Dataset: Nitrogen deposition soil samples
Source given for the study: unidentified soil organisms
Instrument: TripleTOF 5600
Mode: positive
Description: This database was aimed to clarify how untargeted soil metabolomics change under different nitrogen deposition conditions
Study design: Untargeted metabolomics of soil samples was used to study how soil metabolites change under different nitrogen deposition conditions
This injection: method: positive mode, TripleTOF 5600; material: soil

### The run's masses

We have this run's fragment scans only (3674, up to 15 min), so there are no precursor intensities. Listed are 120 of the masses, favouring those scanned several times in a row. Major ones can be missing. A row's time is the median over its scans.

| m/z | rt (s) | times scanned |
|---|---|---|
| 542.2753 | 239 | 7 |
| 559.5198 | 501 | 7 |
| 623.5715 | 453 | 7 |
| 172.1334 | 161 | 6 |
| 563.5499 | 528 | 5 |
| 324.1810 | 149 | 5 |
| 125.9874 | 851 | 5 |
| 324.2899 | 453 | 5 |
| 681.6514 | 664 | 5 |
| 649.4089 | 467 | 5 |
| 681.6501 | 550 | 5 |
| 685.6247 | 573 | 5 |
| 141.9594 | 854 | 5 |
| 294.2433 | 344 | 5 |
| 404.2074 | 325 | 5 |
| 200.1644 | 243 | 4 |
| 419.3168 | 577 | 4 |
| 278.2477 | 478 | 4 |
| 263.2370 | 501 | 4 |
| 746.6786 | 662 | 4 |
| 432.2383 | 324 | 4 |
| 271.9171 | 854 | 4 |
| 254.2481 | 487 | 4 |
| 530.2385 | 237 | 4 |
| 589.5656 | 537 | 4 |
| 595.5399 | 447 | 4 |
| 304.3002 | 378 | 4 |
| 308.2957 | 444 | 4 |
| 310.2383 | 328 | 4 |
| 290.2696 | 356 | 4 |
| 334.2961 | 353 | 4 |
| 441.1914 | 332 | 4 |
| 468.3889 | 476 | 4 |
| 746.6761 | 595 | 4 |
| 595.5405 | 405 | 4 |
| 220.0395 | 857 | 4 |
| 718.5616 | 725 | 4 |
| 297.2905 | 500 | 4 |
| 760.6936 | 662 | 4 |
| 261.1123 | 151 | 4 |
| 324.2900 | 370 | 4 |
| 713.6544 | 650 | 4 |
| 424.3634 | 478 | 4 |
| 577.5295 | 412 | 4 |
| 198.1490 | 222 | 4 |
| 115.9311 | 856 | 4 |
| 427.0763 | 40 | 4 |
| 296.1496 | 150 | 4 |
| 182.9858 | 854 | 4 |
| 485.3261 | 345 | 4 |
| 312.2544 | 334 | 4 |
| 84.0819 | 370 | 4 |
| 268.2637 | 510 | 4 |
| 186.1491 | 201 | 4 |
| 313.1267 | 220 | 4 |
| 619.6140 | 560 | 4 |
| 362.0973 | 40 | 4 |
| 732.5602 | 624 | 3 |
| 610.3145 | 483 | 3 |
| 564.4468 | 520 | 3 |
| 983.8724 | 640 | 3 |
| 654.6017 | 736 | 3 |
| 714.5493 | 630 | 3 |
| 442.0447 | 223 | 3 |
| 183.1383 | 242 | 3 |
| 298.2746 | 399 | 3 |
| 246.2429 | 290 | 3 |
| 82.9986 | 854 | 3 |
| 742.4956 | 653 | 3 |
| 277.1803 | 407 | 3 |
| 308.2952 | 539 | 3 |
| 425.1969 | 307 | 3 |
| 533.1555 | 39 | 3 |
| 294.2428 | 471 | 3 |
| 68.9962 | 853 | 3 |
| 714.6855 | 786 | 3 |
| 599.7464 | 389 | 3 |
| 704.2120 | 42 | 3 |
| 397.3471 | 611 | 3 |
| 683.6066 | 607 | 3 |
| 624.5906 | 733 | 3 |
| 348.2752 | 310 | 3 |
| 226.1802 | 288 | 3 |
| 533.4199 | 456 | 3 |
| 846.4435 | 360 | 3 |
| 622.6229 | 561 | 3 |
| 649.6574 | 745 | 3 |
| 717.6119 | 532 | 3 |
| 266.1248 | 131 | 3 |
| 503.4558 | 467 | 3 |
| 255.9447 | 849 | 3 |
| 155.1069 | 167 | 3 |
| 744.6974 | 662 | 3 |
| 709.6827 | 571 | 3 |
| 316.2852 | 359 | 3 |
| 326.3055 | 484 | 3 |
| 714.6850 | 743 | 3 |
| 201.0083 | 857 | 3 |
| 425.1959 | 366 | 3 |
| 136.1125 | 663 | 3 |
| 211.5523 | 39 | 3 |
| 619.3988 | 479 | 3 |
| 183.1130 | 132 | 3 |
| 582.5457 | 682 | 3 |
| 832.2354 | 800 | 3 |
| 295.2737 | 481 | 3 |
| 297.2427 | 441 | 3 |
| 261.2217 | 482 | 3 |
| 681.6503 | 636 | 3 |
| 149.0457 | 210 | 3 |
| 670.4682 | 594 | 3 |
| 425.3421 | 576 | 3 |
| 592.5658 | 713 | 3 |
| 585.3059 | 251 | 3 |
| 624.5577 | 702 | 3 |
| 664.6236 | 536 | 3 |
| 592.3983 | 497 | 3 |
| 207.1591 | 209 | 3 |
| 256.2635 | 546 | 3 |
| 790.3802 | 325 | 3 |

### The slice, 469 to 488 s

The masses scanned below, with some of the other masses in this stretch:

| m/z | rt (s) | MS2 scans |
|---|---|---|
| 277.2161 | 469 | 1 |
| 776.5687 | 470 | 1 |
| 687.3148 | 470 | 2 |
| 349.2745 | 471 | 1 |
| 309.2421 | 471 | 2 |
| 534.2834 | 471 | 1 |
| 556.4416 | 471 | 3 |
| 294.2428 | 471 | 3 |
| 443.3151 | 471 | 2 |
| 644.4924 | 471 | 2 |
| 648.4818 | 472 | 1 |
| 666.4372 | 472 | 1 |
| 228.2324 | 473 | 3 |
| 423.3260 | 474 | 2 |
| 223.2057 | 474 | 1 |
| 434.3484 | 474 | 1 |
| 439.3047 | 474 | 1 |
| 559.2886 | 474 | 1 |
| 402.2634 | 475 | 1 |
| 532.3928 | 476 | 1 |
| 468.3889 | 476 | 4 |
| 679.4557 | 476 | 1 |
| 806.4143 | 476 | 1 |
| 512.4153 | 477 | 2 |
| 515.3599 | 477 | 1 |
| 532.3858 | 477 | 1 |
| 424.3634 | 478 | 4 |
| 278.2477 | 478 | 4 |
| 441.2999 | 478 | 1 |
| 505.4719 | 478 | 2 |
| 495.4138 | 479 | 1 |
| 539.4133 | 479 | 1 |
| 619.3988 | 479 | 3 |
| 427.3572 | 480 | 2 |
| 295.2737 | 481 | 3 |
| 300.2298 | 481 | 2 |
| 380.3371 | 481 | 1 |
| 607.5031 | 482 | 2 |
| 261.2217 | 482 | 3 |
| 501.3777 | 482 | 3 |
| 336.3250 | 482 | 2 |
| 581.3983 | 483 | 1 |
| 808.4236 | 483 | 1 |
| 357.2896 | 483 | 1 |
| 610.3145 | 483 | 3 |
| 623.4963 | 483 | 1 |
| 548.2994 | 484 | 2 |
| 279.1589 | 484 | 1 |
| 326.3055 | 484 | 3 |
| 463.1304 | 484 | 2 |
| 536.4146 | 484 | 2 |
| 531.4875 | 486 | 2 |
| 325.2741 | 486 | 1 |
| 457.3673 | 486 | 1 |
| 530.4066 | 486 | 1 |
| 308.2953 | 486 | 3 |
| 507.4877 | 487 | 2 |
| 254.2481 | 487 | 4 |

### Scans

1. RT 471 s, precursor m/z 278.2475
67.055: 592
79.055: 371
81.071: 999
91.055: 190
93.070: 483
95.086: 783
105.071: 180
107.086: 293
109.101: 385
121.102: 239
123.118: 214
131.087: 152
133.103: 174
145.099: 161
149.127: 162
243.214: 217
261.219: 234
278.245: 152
The ion is C18H32NO+. Estimated probability 0.98.

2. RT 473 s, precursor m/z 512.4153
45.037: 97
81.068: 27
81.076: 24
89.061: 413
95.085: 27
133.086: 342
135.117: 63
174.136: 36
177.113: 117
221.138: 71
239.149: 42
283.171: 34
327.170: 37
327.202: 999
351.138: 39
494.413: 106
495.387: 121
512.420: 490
Ion C26H58NO8+, likely [M+NH4]+ of C26H54O8; structure open. Estimated probability 0.95. Class: Organooxygen compounds.
Structure candidates for C26H54O8 [M+NH4]+, most likely first: Dodecylheptaglycol, CCCCCCCCCCCCOCCOCCOCCOCCOCCOCCOCCO: 0.18 | CCCCCCCCCCC(C)OCCOCCOCCOCCOCCOCCOCCO (in silico): 0.07 | CCCCCCCC(CCCC)OCCOCCOCCOCCOCCOCCOCCO: 0.06 | other: 0.69

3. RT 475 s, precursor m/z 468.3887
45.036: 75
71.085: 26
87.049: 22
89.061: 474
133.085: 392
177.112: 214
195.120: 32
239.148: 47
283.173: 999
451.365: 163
Ion C24H54NO7+, likely [M+NH4]+ of C24H50O7; structure open. Estimated probability 0.98. Class: Organooxygen compounds.
Structure candidates for C24H50O7 [M+NH4]+, most likely first: Hexaethylene glycol monododecyl ether, CCCCCCCCCCCCOCCOCCOCCOCCOCCOCCO: 0.45 | CCCCCCCCCCC(C)OCCOCCOCCOCCOCCOCCO (in silico): 0.04 | CCCCCCCC(CCCC)OCCOCCOCCOCCOCCOCCO: 0.03 | other: 0.48

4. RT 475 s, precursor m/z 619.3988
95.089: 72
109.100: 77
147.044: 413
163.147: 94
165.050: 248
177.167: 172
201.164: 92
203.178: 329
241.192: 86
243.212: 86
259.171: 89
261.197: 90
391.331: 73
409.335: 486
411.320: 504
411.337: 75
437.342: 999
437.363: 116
Ion formula probably C39H55O6+. Estimated probability 0.65.
Structure candidates for C39H54O6 [M+H]+, most likely first: 2-O-E-p-coumaroyl alphitolic acid, C=C(C)C1CCC2(C(=O)O)CCC3(C)C(CCC4C5(C)CC(OC(=O)C=Cc6ccc(O)cc6)C(O)C(C)(C)C5CCC43C)C12: 0.20 | 3-O-E-p-coumaroyl alphitolic acid, C=C(C)C1CCC2(C(=O)O)CCC3(C)C(CCC4C5(C)CC(O)C(OC(=O)C=Cc6ccc(O)cc6)C(C)(C)C5CCC43C)C12: 0.11 | C=C(C)C1CCC2(COC(=O)C=Cc3ccc(O)cc3)CCC3(C(=O)O)C(CCC4C5(C)CCC(O)C(C)(C)C5CCC43C)C12: 0.10 | other: 0.59

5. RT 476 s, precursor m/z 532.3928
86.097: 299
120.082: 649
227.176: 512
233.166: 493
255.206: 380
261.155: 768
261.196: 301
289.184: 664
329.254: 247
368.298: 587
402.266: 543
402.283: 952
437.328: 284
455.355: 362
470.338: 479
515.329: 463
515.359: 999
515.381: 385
Low-mass fragments fit 120.082 C8H10N+, 86.097 C5H12N+. Possible markers: 120.082 (phenylalanine immonium), 86.097 (leucine or isoleucine immonium). No confident formula. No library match.

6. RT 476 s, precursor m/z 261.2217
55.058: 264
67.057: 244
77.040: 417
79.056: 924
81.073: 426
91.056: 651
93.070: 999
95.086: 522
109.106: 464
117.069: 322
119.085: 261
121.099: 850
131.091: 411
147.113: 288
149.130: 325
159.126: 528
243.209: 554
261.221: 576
Ion formula probably C18H29O+. May be an in-source fragment.

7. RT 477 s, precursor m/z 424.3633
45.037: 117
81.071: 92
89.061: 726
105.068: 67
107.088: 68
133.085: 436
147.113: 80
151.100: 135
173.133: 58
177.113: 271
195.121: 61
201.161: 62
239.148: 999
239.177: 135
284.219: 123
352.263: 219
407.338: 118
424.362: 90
Mass differences fit NH3 to 407.338. Tentatively Laureth-5, CCCCCCCCCCCCOCCOCCOCCOCCOCCO or a related isomer (C22H46O6, [M+NH4]+). Estimated probability 0.65. Class: Organooxygen compounds.

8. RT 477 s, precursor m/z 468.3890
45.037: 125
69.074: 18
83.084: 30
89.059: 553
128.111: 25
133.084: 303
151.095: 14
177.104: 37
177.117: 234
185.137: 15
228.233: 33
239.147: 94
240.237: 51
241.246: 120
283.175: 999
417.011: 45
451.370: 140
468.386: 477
Ion formula probably C24H54NO7+. Estimated probability 0.75. Class: Organooxygen compounds. This scan alone may not settle the call.

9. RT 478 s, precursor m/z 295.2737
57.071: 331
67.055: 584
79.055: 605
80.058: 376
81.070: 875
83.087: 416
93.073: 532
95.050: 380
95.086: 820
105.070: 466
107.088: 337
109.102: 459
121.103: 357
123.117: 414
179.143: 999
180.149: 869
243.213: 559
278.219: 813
Ion formula probably C18H35N2O+. Another ion of the same compound would help confirm this. Estimated probability 0.74.

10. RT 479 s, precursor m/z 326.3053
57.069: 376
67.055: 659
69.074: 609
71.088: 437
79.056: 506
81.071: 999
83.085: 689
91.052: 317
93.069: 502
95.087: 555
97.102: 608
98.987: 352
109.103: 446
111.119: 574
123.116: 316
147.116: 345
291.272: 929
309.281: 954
Mass differences fit NH3 to 309.281. Ion C20H40NO2+, likely [M+NH4]+ of C20H36O2; structure open. Estimated probability 0.80.

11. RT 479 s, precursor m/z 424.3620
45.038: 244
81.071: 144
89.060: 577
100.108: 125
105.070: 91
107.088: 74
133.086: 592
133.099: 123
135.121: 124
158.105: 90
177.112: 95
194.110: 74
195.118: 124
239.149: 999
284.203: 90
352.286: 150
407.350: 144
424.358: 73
[M+NH4]+ of C22H46O6; probably Laureth-5, CCCCCCCCCCCCOCCOCCOCCOCCOCCO or a near isomer. This scan alone may not settle the call. Estimated probability 0.73.
Structure candidates for C22H46O6 [M+NH4]+, most likely first: Laureth-5, CCCCCCCCCCCCOCCOCCOCCOCCOCCO: 0.44 | CCCCCCCCCCC(C)OCCOCCOCCOCCOCCO: 0.15 | CCCCCCCCCC(CC)OCCOCCOCCOCCOCCO: 0.08 | CCCCCCCC(CCCC)OCCOCCOCCOCCOCCO: 0.04 | other: 0.29

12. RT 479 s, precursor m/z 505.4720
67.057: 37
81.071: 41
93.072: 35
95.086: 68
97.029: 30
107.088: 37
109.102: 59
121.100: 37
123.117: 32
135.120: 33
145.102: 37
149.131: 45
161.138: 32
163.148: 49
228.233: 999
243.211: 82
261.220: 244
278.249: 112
Ion formula probably C32H61N2O2+. Estimated probability 0.68.
Structure candidates for C32H57NO2 [M+NH4]+, most likely first: CCC=CCC=CCC=CCCCCCCCC(=O)NC(=O)CCCCCCCCCCCCC (in silico): 0.20 | other: 0.80

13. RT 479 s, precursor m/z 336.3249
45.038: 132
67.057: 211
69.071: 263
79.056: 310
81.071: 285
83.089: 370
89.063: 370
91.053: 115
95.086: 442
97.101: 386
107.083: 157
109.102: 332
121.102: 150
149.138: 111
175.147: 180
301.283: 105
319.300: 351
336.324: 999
The ion is C22H42NO+. Estimated probability 0.96.

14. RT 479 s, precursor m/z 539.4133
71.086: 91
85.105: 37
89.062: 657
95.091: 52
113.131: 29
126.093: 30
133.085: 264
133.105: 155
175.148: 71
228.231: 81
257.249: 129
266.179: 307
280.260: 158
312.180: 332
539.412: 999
Ion formula probably C28H59O9+.

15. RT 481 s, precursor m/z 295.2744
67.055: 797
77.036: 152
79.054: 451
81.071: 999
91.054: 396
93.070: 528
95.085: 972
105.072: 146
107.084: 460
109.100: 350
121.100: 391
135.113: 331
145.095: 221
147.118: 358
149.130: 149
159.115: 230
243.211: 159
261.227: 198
C18H35N2O+ fits the precursor's mass; [M+H]+ of C18H34N2O. Structure not assigned.

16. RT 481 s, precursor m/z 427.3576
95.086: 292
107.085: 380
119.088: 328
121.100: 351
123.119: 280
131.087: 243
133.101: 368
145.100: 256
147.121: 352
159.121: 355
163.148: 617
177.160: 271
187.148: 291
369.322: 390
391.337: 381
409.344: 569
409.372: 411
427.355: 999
Mass differences fit 2 H2O to 391.337. The ion is C29H47O2+.

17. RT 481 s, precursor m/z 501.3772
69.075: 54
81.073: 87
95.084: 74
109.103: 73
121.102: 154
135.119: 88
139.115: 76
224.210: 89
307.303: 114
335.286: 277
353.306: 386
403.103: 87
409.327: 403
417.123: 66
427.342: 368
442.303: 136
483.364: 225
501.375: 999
Mass differences fit C3H9N to 442.303. Low-mass fragments fit 135.119 C10H15+, 121.102 C9H13+, 109.103 C8H13+. No confident formula. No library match.

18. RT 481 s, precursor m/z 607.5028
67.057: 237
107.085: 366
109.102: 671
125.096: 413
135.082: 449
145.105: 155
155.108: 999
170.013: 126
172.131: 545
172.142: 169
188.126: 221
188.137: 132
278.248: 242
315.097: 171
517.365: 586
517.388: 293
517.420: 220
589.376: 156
Low-mass fragments fit 155.108 C9H15O2+, 109.102 C8H13+. No confident formula. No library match.

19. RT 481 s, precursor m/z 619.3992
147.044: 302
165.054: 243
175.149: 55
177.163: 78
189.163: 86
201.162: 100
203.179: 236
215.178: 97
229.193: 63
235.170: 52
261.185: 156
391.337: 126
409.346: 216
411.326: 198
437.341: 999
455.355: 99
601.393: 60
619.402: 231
Tentatively 3-O-cis-Coumaroylmaslinic acid, CC1(C)CCC2(C(=O)O)CCC3(C)C(=CCC4C5(C)CC(O)C(OC(=O)C=Cc6ccc(O)cc6)C(C)(C)C5CCC43C)C2C1 or a related isomer (C39H54O6, [M+H]+). Estimated probability 0.52. Class: Prenol lipids.
Structure candidates for C39H54O6 [M+H]+, most likely first: 3-O-cis-Coumaroylmaslinic acid, CC1(C)CCC2(C(=O)O)CCC3(C)C(=CCC4C5(C)CC(O)C(OC(=O)C=Cc6ccc(O)cc6)C(C)(C)C5CCC43C)C2C1: 0.17 | CC1CCC2(C(=O)O)CCC3(C)C(=CCC4C5(C)CC(O)C(OC(=O)C=Cc6ccc(O)cc6)C(C)(C)C5CCC43C)C2C1C: 0.09 | other: 0.74

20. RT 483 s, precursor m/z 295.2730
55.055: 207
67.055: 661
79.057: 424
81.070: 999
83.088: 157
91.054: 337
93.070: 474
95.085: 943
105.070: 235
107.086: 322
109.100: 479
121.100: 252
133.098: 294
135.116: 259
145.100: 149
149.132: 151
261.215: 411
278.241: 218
Low-mass fragments fit 107.086 C8H11+, 81.070 C6H9+, 67.055 C5H7+, 55.055 C4H7+. Candidate ion formulas, none certain: C18H35N2O+ 0.09. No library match.

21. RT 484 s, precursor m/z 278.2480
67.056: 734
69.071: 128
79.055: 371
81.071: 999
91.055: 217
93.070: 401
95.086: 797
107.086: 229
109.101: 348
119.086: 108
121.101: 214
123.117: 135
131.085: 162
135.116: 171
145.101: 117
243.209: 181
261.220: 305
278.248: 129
The ion is C18H32NO+. Estimated probability 0.98. Class: Fatty Acyls.

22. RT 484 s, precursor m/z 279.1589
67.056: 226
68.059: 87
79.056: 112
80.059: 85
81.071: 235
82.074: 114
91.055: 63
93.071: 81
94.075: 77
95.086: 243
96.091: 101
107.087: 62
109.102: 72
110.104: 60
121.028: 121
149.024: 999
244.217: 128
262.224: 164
Tentatively Dibutyl phthalate, CCCCOC(=O)c1ccccc1C(=O)OCCCC or a related isomer (C16H22O4, [M+H]+). Estimated probability 0.63. Class: Benzene and substituted derivatives.

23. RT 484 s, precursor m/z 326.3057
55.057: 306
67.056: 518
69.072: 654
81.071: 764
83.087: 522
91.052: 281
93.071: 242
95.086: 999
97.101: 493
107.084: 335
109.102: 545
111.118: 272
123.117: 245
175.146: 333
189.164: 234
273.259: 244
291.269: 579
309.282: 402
The ion is C20H40NO2+. Estimated probability 1.00.

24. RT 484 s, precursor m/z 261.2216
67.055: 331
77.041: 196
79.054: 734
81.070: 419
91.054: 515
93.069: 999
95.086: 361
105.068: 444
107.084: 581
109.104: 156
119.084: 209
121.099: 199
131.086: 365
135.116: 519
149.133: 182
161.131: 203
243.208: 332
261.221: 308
The ion is C18H29O+. Estimated probability 1.00.

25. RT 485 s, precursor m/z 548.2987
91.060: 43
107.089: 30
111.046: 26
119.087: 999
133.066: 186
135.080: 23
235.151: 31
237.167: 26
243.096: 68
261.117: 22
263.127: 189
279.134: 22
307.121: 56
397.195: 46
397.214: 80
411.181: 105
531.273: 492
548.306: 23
Mass differences fit NH3 to 531.273. Ion C33H42NO6+, likely [M+NH4]+ of C33H38O6; structure open. Estimated probability 0.87.

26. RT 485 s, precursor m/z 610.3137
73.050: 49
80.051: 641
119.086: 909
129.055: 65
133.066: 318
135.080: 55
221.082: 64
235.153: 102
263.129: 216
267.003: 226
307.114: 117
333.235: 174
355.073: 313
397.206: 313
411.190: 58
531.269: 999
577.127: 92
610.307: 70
Low-mass fragments fit 119.086 C9H11+, 80.051 C5H6N+. No confident formula. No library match.

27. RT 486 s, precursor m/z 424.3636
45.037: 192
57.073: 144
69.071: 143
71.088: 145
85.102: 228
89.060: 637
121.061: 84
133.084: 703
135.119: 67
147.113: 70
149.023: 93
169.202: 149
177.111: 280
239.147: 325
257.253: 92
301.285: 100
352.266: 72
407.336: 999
Mass differences fit NH3 to 407.336. Tentatively Laureth-5, CCCCCCCCCCCCOCCOCCOCCOCCOCCO or a related isomer (C22H46O6, [M+NH4]+). Estimated probability 0.69. Class: Organooxygen compounds. This scan alone may not settle the call.
Structure candidates for C22H46O6 [M+NH4]+, most likely first: Laureth-5, CCCCCCCCCCCCOCCOCCOCCOCCOCCO: 0.40 | CCCCCCCCCCC(C)OCCOCCOCCOCCOCCO: 0.13 | CCCCCCCCCC(CC)OCCOCCOCCOCCOCCO: 0.07 | CCCCCCCC(CCCC)OCCOCCOCCOCCOCCO: 0.03 | other: 0.37

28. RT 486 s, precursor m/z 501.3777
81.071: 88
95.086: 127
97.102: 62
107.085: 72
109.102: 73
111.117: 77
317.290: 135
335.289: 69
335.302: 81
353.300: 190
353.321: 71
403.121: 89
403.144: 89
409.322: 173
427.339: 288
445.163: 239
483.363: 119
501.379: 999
Ion formula probably C28H53O7+. Another ion of the same compound would help confirm this.

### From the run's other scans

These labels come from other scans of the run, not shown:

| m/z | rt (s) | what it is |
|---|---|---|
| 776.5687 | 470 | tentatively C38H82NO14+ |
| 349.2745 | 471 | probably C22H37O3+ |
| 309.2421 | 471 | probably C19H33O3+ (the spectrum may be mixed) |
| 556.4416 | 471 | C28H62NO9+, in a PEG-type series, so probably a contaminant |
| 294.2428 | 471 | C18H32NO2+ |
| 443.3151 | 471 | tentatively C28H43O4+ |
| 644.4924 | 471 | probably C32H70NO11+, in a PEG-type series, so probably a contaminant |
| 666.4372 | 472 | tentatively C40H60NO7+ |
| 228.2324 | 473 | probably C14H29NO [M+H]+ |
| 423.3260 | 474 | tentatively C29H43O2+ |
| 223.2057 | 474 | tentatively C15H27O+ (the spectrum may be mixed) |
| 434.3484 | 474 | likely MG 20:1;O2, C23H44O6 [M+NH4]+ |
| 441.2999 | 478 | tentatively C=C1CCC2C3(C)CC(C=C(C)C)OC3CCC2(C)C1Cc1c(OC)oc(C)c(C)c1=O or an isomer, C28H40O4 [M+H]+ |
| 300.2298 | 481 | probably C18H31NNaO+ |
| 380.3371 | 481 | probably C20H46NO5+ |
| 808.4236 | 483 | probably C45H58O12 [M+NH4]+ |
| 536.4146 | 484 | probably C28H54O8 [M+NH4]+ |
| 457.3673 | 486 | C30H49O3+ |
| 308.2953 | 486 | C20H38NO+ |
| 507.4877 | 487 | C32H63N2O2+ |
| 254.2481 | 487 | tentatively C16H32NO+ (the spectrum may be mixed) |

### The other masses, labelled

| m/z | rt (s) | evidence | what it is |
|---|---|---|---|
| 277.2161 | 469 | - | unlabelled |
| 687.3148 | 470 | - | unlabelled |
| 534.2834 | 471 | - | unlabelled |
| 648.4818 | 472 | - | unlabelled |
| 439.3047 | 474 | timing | probably [M+Na]+ of the molecule that gives 434.3484 (likely MG 20:1;O2) |
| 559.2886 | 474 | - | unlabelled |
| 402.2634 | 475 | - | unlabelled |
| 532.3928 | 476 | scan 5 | unlabelled |
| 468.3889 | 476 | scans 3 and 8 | probably C24H50O7 [M+NH4]+, in a PEG-type series, so probably a contaminant |
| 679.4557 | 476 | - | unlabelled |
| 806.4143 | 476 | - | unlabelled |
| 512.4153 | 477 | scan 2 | probably C26H54O8 [M+NH4]+, in a PEG-type series, so probably a contaminant |
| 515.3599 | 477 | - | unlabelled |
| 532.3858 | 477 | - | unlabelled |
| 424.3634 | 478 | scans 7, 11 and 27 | likely Laureth-5 or an isomer, C22H46O6 [M+NH4]+, usually a lab contaminant |
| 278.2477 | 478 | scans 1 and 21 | C18H32NO+ |
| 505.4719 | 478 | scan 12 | tentatively C32H61N2O2+ |
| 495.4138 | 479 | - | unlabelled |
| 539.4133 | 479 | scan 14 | tentatively C28H59O9+ |
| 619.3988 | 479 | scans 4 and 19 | tentatively 3-O-cis-Coumaroylmaslinic acid or an isomer, C39H54O6 [M+H]+ |
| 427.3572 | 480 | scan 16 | probably C29H47O2+ |
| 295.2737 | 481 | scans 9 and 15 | probably C18H34N2O [M+H]+ |
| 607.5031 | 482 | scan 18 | unlabelled |
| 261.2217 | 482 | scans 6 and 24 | tentatively C18H29O+ |
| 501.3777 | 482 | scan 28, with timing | probably [M+H-H2O]+ of the molecule that gives 536.4146 (C28H54O8) |
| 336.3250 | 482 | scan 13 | C22H42NO+ |
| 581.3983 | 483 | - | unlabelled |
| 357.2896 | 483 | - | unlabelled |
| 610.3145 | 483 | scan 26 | unlabelled |
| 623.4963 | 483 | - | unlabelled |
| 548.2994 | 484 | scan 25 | probably C33H38O6 [M+NH4]+ |
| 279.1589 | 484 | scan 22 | tentatively Dibutyl phthalate or an isomer, C16H22O4 [M+H]+, usually a lab contaminant |
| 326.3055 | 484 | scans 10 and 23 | probably C20H36O2 [M+NH4]+ |
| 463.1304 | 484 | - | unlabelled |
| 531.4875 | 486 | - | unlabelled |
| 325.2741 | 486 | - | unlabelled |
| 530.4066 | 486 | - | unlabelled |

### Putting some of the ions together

- At 474 s, 2 masses probably come from one molecule, likely MG 20:1;O2 (C23H44O6): 434.3484 [M+NH4]+ and 439.3047 [M+Na]+.
- At 484 s, 2 masses probably come from one molecule, C28H54O8: 536.4146 [M+NH4]+ and 501.3777 [M+H-H2O]+.